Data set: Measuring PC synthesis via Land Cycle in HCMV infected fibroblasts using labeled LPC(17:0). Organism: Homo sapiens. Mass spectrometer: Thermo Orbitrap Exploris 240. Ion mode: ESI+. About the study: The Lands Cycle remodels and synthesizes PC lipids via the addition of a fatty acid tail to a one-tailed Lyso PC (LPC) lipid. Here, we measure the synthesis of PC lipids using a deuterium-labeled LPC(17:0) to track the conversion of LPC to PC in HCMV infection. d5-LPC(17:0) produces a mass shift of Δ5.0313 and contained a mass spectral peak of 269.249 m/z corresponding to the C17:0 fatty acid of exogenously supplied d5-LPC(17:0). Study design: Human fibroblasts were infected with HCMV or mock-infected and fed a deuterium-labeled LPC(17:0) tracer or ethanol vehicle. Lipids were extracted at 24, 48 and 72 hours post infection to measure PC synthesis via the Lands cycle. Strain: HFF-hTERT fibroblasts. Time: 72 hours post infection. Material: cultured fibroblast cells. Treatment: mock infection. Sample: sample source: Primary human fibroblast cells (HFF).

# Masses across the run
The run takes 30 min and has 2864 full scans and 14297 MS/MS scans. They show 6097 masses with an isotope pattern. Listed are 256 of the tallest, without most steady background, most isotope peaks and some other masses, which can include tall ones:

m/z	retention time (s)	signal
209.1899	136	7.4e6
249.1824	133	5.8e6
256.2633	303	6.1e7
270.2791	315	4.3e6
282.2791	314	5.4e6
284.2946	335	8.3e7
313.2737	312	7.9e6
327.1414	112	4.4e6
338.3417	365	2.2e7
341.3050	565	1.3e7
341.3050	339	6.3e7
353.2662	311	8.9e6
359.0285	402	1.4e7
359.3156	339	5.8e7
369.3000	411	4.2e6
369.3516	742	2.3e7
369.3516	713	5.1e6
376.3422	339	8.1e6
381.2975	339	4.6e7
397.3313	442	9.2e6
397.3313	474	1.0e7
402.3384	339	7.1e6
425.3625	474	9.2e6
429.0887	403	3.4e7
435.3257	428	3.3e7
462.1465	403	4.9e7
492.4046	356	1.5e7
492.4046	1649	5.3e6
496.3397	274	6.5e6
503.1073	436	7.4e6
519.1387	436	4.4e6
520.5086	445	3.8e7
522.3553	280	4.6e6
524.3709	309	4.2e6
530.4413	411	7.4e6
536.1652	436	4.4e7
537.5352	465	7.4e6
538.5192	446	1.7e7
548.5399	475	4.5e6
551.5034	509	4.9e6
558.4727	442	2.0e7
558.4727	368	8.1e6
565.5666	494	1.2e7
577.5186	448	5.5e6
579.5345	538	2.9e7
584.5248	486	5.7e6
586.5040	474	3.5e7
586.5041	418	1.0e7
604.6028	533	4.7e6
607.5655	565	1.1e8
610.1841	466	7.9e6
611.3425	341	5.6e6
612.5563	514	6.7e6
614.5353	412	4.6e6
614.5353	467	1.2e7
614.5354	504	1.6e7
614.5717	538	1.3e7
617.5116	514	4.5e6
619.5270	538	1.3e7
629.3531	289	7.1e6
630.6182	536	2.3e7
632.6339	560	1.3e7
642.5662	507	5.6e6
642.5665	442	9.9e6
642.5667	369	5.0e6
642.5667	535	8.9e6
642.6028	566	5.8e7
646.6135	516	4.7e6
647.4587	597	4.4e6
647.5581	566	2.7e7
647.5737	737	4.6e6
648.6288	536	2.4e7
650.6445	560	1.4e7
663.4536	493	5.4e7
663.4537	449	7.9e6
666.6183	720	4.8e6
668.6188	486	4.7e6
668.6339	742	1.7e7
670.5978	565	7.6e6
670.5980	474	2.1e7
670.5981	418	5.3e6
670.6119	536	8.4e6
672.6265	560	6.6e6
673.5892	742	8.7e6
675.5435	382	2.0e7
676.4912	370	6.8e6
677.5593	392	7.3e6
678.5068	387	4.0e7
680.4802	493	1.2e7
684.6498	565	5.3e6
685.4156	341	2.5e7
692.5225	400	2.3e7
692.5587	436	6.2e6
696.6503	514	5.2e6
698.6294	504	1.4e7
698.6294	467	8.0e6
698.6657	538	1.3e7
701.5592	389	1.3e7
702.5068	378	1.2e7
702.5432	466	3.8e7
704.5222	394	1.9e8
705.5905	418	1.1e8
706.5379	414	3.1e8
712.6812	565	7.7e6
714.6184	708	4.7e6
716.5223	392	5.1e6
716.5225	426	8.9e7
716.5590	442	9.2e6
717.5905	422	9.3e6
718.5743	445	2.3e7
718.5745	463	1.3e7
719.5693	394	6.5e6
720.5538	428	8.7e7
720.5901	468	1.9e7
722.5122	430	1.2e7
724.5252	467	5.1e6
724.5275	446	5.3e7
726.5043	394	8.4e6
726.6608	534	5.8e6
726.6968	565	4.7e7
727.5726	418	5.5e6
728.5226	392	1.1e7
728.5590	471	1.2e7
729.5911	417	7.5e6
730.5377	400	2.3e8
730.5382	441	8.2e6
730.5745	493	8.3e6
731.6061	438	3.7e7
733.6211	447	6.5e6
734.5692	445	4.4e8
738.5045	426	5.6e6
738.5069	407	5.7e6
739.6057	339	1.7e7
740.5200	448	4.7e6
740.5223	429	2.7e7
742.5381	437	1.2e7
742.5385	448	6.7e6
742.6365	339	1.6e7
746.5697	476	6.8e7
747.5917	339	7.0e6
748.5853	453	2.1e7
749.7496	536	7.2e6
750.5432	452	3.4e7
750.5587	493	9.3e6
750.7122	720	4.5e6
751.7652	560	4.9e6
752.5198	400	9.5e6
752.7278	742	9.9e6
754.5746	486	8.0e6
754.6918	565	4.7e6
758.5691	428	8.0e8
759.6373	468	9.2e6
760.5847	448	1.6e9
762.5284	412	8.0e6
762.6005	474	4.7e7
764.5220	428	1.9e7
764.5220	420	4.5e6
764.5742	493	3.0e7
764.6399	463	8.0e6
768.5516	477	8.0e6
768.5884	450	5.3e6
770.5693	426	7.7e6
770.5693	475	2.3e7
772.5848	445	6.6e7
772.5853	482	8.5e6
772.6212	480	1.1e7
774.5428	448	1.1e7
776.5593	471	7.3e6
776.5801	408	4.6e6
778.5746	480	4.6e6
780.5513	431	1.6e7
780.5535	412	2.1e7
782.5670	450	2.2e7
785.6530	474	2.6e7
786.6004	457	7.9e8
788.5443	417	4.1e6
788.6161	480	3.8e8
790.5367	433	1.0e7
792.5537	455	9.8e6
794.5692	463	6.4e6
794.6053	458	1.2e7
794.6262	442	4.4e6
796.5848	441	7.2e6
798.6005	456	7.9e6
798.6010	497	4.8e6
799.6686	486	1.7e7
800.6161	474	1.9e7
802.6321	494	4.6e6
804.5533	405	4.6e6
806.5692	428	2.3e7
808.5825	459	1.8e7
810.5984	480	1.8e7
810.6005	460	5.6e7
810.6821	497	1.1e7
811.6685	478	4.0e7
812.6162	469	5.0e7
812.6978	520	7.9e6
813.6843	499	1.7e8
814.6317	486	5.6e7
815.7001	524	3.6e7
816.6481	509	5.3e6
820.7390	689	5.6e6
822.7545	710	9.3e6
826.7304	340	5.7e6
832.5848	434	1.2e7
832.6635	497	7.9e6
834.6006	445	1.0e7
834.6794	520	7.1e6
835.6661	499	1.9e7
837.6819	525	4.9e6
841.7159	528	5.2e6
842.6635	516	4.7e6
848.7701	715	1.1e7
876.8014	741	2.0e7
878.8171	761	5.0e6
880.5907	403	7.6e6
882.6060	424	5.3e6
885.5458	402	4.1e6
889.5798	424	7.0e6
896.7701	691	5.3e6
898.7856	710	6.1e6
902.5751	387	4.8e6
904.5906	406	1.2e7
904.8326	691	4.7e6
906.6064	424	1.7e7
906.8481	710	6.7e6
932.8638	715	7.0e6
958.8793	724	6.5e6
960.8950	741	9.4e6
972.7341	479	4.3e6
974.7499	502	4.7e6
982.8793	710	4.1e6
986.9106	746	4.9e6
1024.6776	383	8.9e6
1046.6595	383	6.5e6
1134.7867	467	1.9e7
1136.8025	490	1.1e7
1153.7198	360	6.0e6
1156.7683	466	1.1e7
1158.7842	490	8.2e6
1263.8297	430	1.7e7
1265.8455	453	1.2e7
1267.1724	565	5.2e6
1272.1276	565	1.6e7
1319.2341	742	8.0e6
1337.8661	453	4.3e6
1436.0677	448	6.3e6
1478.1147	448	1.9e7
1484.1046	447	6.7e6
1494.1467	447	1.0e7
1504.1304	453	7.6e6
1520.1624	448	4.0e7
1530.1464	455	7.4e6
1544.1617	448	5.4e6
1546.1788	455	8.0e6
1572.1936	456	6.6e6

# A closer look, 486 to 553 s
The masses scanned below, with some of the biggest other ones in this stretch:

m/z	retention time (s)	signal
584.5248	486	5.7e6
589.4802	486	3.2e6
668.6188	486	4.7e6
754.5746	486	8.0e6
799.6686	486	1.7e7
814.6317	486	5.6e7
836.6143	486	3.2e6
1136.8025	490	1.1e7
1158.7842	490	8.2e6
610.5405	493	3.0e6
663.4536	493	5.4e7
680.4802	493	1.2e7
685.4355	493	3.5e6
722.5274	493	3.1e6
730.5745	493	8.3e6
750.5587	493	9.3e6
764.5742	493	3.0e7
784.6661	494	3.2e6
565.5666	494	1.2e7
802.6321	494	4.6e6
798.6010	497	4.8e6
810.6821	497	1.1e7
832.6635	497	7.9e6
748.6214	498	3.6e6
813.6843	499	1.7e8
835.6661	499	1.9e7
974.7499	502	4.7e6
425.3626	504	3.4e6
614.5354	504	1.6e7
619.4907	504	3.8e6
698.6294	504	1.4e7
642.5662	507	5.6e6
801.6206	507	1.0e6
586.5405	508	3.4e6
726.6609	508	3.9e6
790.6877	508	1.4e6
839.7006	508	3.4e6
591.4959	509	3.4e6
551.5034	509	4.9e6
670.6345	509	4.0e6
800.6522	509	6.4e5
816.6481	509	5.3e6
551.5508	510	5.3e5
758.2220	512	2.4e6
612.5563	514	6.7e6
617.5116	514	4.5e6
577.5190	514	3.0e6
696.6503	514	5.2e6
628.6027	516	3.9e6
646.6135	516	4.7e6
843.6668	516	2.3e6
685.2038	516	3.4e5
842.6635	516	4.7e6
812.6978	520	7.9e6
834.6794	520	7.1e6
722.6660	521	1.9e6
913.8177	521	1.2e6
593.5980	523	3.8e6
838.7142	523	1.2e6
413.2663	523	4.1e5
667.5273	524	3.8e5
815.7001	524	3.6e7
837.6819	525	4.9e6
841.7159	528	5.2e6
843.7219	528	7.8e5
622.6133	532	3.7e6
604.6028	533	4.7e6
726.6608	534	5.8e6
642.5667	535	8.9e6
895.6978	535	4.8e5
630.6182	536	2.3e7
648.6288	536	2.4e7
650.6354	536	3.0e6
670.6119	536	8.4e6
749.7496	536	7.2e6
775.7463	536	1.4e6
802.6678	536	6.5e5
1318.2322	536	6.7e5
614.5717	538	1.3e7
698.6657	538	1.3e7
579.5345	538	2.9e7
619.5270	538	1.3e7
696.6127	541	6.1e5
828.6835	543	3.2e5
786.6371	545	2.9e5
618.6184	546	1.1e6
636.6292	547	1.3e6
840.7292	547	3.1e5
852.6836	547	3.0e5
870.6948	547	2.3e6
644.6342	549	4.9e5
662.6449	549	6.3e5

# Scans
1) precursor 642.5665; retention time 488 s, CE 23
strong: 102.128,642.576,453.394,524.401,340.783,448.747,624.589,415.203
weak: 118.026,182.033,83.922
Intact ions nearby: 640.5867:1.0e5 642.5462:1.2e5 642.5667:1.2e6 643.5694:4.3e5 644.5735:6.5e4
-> Ranked ion formulas (unconfirmed): C38H76NO6+ 0.63.

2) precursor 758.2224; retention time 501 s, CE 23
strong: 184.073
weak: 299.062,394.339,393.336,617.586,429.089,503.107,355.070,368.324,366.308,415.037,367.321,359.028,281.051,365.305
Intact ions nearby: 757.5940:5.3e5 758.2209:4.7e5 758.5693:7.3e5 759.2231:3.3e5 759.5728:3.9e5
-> Likely siloxane background ion. A better scan would help confirm this. The spectrum may be mixed.

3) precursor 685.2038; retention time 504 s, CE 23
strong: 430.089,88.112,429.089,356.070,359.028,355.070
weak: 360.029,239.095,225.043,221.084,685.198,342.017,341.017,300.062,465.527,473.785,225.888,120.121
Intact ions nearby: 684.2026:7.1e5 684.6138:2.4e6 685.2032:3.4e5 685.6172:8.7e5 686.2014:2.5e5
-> Likely siloxane background ion. The spectrum may be mixed.

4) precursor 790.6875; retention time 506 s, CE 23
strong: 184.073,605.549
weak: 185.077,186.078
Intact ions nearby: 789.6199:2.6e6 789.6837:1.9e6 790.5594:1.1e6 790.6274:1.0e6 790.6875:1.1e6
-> Lipid SM 40:0;O2 (C45H93N2O6P, [M+H]+); chains and positions are not fixed. The selected precursor is its M+1 isotope peak. The spectrum may be mixed.

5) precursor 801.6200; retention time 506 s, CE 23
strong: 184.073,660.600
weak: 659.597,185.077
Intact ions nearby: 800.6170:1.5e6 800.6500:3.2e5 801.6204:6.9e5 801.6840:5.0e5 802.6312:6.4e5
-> The ion is C45H87NO8P+. Likely class: Glycerophospholipids. The selected precursor is its M+1 isotope peak.

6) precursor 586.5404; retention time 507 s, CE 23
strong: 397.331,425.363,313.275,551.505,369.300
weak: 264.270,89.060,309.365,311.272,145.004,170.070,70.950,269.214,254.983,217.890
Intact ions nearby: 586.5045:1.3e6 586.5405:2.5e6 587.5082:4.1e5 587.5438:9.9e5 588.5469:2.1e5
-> diacylglycerol; DG 16:0_16:0; C35H68O5; [M+NH4]+. Branching and the place of the chain on the backbone are not determined.
Assigned peaks: 551.505 C35H67O4+

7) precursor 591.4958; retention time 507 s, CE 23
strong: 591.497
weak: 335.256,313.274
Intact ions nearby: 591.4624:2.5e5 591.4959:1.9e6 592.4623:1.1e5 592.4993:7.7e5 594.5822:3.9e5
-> Elutes with scan 6, and together they fit one molecule, C35H68O5, as [M+NH4]+ there and [M+Na]+ here. That would make the ion C35H68NaO5+.
Assigned peaks: 591.497 precursor | 335.256 C19H36NaO3+ | 313.274 C19H37O3+

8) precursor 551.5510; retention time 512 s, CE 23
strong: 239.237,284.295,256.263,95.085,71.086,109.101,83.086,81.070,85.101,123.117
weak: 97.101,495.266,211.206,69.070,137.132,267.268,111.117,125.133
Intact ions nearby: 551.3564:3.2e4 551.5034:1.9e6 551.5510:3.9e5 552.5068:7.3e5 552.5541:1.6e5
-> Tentatively N-[(hexadecanoylamino)methyl]octadecanamide, CCCCCCCCCCCCCCCCCC(=O)NCNC(=O)CCCCCCCCCCCCCCC or a related isomer (C35H70N2O2, [M+H]+). Likely class: Fatty Acyls. The spectrum may be mixed.
Assigned peaks: 284.295 C18H38NO+ | 267.268 C18H35O+ | 256.263 C16H34NO+ | 239.237 C16H31O+ | 211.206 C14H27O+ | 137.132 C10H17+ | 125.133 C9H17+ | 123.117 C9H15+ | 111.117 C8H15+ | 109.101 C8H13+ | 97.101 C7H13+ | 95.085 C7H11+ | 85.101 C6H13+ | 83.086 C6H11+ | 81.070 C6H9+ | 71.086 C5H11+ | 69.070 C5H9+

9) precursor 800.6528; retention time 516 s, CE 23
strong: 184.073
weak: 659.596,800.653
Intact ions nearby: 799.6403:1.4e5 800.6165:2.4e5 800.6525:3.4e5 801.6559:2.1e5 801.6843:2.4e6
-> Probably PC O-38:2, C46H90NO7P, as [M+H]+.
Assigned peaks: 800.653 precursor | 659.596 C43H79O4+ | 184.073 C5H15NO4P+

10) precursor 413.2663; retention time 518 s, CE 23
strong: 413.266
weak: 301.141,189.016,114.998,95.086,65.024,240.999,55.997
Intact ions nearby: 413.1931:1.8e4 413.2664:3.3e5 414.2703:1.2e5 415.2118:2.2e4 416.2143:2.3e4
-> Tentatively Dioctyl Phthalate, CCCCCCCCOC(=O)c1ccccc1C(=O)OCCCCCCCC or a related isomer (C24H38O4, [M+Na]+). Likely class: Benzene and substituted derivatives.
Assigned peaks: 413.266 precursor | 301.141 C16H22NaO4+ | 189.016 C8H6NaO4+ | 95.086 C7H11+ | 65.024 CH5O3+

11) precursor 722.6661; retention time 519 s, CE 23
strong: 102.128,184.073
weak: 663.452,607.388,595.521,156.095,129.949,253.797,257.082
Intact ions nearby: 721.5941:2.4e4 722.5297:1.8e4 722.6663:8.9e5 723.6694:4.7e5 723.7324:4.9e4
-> Ranked ion formulas (unconfirmed): C45H88NO5+ 0.71.

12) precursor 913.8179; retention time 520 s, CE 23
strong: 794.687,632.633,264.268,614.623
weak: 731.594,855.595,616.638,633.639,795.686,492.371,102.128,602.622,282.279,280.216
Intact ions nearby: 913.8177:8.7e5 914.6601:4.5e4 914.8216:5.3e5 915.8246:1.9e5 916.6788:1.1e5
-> Best ion formula, uncertain: C54H109N2O8+.

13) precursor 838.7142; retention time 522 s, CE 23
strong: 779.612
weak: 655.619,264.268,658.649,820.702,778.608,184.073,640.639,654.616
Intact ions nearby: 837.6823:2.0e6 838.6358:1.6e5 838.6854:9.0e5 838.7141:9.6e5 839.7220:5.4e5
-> The ion is C50H96NO8+. A better scan would help confirm this. The spectrum may be mixed.

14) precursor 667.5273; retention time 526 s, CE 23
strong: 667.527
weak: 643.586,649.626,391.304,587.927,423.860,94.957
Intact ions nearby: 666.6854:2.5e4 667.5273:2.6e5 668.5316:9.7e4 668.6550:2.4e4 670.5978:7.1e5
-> The ion is C41H72NaO5+. Another ion of the same compound would help confirm this.

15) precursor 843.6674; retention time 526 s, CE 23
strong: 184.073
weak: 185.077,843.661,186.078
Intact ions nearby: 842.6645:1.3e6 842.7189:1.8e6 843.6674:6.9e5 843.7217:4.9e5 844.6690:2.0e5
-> Lipid PC 40:2 (C48H92NO8P, [M+H]+); chains and positions are not fixed. The selected precursor is its M+1 isotope peak.

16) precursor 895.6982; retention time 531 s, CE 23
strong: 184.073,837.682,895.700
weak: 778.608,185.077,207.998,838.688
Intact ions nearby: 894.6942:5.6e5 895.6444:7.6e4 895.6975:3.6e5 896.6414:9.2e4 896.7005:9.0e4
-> Probably PC 44:4, C52H96NO8P, as [M+H]+. The selected precursor is its M+1 isotope peak.

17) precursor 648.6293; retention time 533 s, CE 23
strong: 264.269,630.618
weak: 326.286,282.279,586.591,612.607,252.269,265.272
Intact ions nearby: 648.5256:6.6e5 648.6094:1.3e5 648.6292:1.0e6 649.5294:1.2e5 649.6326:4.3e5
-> Fragments are those of a ceramide. Mass fits Cer 18:1;O2/24:1, C42H81NO3, as [M+H]+. Double-bond positions are not determined.
Assigned peaks: 630.618 C42H80NO2+ | 612.607 C42H78NO+ | 586.591 C40H76NO+ | 282.279 C18H36NO+ | 264.269 C18H34N+

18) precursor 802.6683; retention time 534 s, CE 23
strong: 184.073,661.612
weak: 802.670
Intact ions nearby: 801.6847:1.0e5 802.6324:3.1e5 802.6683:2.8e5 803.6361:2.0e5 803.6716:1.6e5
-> Probably PC O-38:1, C46H92NO7P, as [M+H]+. The spectrum may be mixed.
Assigned peaks: 802.670 precursor | 661.612 C43H81O4+ | 184.073 C5H15NO4P+

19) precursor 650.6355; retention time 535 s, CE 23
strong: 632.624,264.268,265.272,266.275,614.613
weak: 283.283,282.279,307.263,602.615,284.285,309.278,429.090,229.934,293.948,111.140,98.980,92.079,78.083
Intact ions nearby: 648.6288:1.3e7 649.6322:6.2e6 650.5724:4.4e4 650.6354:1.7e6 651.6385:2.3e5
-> Best ion formula, uncertain: C42H82NO3+. The selected precursor is its M+2 isotope peak.

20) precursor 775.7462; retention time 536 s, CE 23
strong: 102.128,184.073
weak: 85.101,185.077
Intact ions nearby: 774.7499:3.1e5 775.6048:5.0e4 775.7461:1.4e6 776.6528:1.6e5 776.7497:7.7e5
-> Unassigned.

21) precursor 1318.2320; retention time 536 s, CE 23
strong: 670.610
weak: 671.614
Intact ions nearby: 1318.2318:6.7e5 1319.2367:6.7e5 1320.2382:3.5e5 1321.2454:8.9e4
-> Elutes with scan 17, and the two masses fit one molecule, C42H81NO3, as [M+H]+ there and [2M+Na]+ here. The ion is then C84H162N2NaO6+.

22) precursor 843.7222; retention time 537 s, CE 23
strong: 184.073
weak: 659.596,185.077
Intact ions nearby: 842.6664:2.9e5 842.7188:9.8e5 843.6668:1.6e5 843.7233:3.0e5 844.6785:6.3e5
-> A weak lead: SM 44:2;O2, C49H97N2O6P, [M+H]+. The selected precursor is its M+2 isotope peak.

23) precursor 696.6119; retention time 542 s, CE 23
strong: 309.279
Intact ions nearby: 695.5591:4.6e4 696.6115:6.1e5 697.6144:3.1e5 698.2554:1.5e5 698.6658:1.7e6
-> C42H82NO6+; most likely C42H78O6 as [M+NH4]+. No structure assigned. Likely class: Glycerolipids. A better scan would help confirm this.
Assigned peaks: 309.279 C20H37O2+

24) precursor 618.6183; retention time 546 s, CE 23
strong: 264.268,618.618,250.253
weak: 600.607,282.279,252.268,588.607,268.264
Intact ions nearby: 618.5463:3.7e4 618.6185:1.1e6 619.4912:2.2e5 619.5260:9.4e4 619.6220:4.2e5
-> The ion is C41H80NO2+. Likely class: Sphingolipids.
Assigned peaks: 618.618 precursor | 600.607 C41H78NO+ | 588.607 C40H78NO+ | 282.279 C18H36NO+ | 268.264 C17H34NO+ | 264.268 C18H34N+ | 252.268 C17H34N+ | 250.253 C17H32N+

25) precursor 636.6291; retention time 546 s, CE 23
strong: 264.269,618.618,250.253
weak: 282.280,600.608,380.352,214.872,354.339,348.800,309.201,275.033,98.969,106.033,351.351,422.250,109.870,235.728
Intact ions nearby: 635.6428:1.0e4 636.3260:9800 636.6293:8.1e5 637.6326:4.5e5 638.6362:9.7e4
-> Cer 41:1;O2, C41H81NO3, [M+H]+; ceramide by its class-specific fragments. Only the total of carbons and double bonds is known.
Assigned peaks: 618.618 C41H80NO2+ | 600.608 C41H78NO+ | 380.352 C24H46NO2+ | 282.280 C18H36NO+ | 264.269 C18H34N+ | 250.253 C17H32N+

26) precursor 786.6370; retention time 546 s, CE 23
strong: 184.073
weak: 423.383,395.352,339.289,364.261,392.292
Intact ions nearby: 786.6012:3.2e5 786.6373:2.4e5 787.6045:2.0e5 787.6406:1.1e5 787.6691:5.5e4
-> C45H89NO7P+; most likely C45H88NO7P as [M+H]+. No structure assigned. Likely class: Glycerophospholipids.
Assigned peaks: 423.383 C27H51O3+ | 395.352 C25H47O3+ | 364.261 C18H39NO4P+ | 339.289 C21H39O3+ | 184.073 C5H15NO4P+

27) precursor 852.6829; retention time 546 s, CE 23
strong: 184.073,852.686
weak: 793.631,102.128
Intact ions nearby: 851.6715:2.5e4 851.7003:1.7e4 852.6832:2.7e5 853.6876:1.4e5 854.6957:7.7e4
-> Lipid: PC O-42:4 (C50H94NO7P, [M+H]+). Sum composition; the individual chains are not resolved.
Assigned peaks: 852.686 precursor | 184.073 C5H15NO4P+

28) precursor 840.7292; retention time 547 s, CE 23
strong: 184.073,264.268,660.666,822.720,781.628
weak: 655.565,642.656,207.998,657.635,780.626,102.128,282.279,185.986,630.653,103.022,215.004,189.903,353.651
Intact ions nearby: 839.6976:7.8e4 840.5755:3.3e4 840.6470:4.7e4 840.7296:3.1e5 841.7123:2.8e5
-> hexosylceramide; HexCer 18:1;O2/26:0; C50H97NO8; [M+H]+.
Assigned peaks: 822.720 C50H96NO7+ | 660.666 C44H86NO2+ | 642.656 C44H84NO+ | 264.268 C18H34N+

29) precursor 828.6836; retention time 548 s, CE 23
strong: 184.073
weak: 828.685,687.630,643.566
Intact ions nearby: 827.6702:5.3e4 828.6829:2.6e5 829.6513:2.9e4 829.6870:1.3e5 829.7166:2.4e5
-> ether phosphatidylcholine; PC O-40:2; C48H94NO7P; [M+H]+. Sum composition; the individual chains are not resolved.
Assigned peaks: 828.685 precursor | 184.073 C5H15NO4P+

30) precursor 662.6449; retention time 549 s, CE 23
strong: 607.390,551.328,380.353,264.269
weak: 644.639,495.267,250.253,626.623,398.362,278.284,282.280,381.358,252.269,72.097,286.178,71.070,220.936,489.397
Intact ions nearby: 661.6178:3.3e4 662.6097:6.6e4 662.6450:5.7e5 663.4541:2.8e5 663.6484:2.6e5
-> ceramide; Cer 18:1;O2/25:1; C43H83NO3; [M+H]+.
Assigned peaks: 626.623 C43H80NO+ | 398.362 C24H48NO3+ | 380.353 C24H46NO2+ | 282.280 C18H36NO+ | 278.284 C19H36N+ | 264.269 C18H34N+ | 250.253 C17H32N+

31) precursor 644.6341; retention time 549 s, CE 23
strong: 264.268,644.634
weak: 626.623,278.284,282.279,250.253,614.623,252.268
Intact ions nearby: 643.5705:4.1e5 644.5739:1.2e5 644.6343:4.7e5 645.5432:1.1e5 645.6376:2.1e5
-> Elutes with scan 30, and the two masses fit one molecule, C43H83NO3, as [M+H]+ there and [M+H-H2O]+ here. The ion is then C43H82NO2+.
Assigned peaks: 644.634 precursor | 626.623 C43H80NO+ | 614.623 C42H80NO+ | 282.279 C18H36NO+ | 278.284 C19H36N+ | 264.268 C18H34N+ | 252.268 C17H34N+ | 250.253 C17H32N+

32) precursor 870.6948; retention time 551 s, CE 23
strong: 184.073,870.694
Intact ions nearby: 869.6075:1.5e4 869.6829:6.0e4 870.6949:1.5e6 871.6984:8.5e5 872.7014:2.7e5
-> C50H97NO8P+; most likely C50H96NO8P as [M+H]+. No structure assigned. Likely class: Glycerophospholipids.
Assigned peaks: 870.694 precursor | 184.073 C5H15NO4P+

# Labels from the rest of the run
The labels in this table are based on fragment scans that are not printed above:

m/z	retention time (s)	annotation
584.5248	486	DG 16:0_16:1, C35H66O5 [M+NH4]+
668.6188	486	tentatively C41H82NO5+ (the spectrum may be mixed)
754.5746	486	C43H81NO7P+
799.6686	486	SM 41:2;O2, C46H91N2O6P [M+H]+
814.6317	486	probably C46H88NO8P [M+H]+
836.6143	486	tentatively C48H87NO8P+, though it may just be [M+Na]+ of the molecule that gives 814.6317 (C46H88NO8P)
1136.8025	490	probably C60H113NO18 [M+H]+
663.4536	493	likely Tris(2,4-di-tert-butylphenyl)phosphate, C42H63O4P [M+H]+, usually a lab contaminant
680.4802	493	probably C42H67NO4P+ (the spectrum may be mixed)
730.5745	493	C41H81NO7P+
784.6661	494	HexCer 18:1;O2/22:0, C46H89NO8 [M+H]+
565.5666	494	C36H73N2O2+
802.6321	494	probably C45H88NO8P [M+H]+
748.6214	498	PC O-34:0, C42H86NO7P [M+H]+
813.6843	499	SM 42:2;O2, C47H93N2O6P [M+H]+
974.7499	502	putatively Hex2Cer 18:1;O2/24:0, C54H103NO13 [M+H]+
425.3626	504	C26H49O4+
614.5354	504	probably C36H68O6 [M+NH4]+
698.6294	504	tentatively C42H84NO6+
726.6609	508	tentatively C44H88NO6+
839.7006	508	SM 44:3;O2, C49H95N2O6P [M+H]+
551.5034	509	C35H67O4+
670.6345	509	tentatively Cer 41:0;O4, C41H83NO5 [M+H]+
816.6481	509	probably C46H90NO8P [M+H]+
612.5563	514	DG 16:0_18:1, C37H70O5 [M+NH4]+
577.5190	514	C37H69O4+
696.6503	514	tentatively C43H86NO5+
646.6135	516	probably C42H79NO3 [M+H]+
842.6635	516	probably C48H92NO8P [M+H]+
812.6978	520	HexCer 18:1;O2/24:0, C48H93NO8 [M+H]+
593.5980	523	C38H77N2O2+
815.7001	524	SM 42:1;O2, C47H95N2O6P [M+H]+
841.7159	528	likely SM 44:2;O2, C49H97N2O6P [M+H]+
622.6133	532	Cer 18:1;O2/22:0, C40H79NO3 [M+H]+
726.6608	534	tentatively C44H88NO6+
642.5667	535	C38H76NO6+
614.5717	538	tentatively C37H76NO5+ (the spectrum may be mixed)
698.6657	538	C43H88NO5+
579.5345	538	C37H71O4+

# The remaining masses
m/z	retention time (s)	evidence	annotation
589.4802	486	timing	probably [M+Na]+ of the molecule that gives 584.5248 (DG 16:0_16:1)
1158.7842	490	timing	probably [M+Na]+ of the molecule that gives 1136.8025 (C60H113NO18)
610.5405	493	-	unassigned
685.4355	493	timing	probably [M+Na]+ of the molecule that gives 663.4536 (likely Tris(2,4-di-tert-butylphenyl)phosphate), usually a lab contaminant
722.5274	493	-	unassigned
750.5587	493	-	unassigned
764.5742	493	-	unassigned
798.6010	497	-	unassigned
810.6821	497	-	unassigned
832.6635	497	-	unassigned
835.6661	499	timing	probably [M+Na]+ of the molecule that gives 813.6843 (SM 42:2;O2)
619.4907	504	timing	probably [M+Na]+ of the molecule that gives 614.5354 (C36H68O6)
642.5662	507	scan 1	unassigned
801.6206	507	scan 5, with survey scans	probably an isotope peak of 800.6169
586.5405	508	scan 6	DG 16:0_16:0, C35H68O5 [M+NH4]+
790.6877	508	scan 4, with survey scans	probably an isotope peak of 789.6840
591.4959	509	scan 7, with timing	probably [M+Na]+ of the molecule that gives 586.5405 (DG 16:0_16:0)
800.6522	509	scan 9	likely PC O-38:2, C46H90NO7P [M+H]+
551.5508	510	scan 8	tentatively N-[(hexadecanoylamino)methyl]octadecanamide or an isomer, C35H70N2O2 [M+H]+ (the spectrum may be mixed)
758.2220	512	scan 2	probably a siloxane background ion
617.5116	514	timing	probably [M+Na]+ of the molecule that gives 612.5563 (DG 16:0_18:1)
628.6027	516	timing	probably [M+H-H2O]+ of the molecule that gives 646.6135 (C42H79NO3)
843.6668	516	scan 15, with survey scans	probably an isotope peak of 842.6635
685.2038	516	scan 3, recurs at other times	probably a siloxane background ion (perhaps background, or a peak's tail)
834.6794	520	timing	probably [M+Na]+ of the molecule that gives 812.6978 (HexCer 18:1;O2/24:0)
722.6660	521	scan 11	unassigned
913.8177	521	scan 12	tentatively C54H109N2O8+
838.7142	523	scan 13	probably C50H96NO8+ (the spectrum may be mixed)
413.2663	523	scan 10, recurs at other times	tentatively Dioctyl Phthalate or an isomer, C24H38O4 [M+Na]+, usually a lab contaminant (perhaps background, or a peak's tail)
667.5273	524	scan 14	probably C41H72NaO5+
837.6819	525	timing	probably [M+Na]+ of the molecule that gives 815.7001 (SM 42:1;O2)
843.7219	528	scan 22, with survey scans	probably an isotope peak of 841.7159
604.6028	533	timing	probably [M+H-H2O]+ of the molecule that gives 622.6133 (Cer 18:1;O2/22:0)
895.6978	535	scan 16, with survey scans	probably an isotope peak of 894.6944
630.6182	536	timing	probably [M+H-H2O]+ of the molecule that gives 648.6288 (Cer 18:1;O2/24:1)
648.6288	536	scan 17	Cer 18:1;O2/24:1, C42H81NO3 [M+H]+
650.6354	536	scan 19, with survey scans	probably an isotope peak of 648.6288
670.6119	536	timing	probably [M+Na]+ of the molecule that gives 648.6288 (Cer 18:1;O2/24:1)
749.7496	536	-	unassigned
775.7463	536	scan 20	unassigned
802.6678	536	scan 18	likely PC O-38:1, C46H92NO7P [M+H]+ (the spectrum may be mixed)
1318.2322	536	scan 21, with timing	probably [2M+Na]+ of the molecule that gives 648.6288 (Cer 18:1;O2/24:1)
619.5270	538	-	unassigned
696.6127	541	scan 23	probably C42H78O6 [M+NH4]+
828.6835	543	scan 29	PC O-40:2, C48H94NO7P [M+H]+
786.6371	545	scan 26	probably C45H88NO7P [M+H]+
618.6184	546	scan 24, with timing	probably [M+H-H2O]+ of the molecule that gives 636.6292 (Cer 41:1;O2)
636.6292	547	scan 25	Cer 41:1;O2, C41H81NO3 [M+H]+
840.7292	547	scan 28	HexCer 18:1;O2/26:0, C50H97NO8 [M+H]+
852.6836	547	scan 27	PC O-42:4, C50H94NO7P [M+H]+
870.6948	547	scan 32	probably C50H96NO8P [M+H]+
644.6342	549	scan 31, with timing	probably [M+H-H2O]+ of the molecule that gives 662.6449 (Cer 18:1;O2/25:1)
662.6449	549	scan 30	Cer 18:1;O2/25:1, C43H83NO3 [M+H]+

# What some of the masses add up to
- At 486 s, 2 masses probably come from one molecule, DG 16:0_16:1 (C35H66O5): 584.5248 [M+NH4]+ and 589.4802 [M+Na]+.
- At 490 s, 2 masses probably come from one molecule, C60H113NO18: 1136.8025 [M+H]+ and 1158.7842 [M+Na]+.
- At 493 s, 2 masses probably come from one molecule, likely Tris(2,4-di-tert-butylphenyl)phosphate (C42H63O4P), usually a lab contaminant: 663.4536 [M+H]+ and 685.4355 [M+Na]+.
- At 499 s, 2 masses probably come from one molecule, SM 42:2;O2 (C47H93N2O6P): 813.6843 [M+H]+ and 835.6661 [M+Na]+.
- At 504 s, 2 masses probably come from one molecule, C36H68O6: 614.5354 [M+NH4]+ and 619.4907 [M+Na]+.
- At 508 s, 2 masses probably come from one molecule, DG 16:0_16:0 (C35H68O5): 586.5405 [M+NH4]+ and 591.4959 [M+Na]+.
- At 514 s, 2 masses probably come from one molecule, DG 16:0_18:1 (C37H70O5): 612.5563 [M+NH4]+ and 617.5116 [M+Na]+.
- At 516 s, 2 masses probably come from one molecule, C42H79NO3: 646.6135 [M+H]+ and 628.6027 [M+H-H2O]+.
- At 520 s, 2 masses probably come from one molecule, HexCer 18:1;O2/24:0 (C48H93NO8): 812.6978 [M+H]+ and 834.6794 [M+Na]+.
- At 524 s, 2 masses probably come from one molecule, SM 42:1;O2 (C47H95N2O6P): 815.7001 [M+H]+ and 837.6819 [M+Na]+.
- At 532 s, 2 masses probably come from one molecule, Cer 18:1;O2/22:0 (C40H79NO3): 622.6133 [M+H]+ and 604.6028 [M+H-H2O]+.
- At 536 s, 4 masses probably come from one molecule, Cer 18:1;O2/24:1 (C42H81NO3): 648.6288 [M+H]+, 670.6119 [M+Na]+, 630.6182 [M+H-H2O]+ and 1318.2322 [2M+Na]+.
- At 547 s, 2 masses probably come from one molecule, Cer 41:1;O2 (C41H81NO3): 636.6292 [M+H]+ and 618.6184 [M+H-H2O]+.
- At 549 s, 2 masses probably come from one molecule, Cer 18:1;O2/25:1 (C43H83NO3): 662.6449 [M+H]+ and 644.6342 [M+H-H2O]+.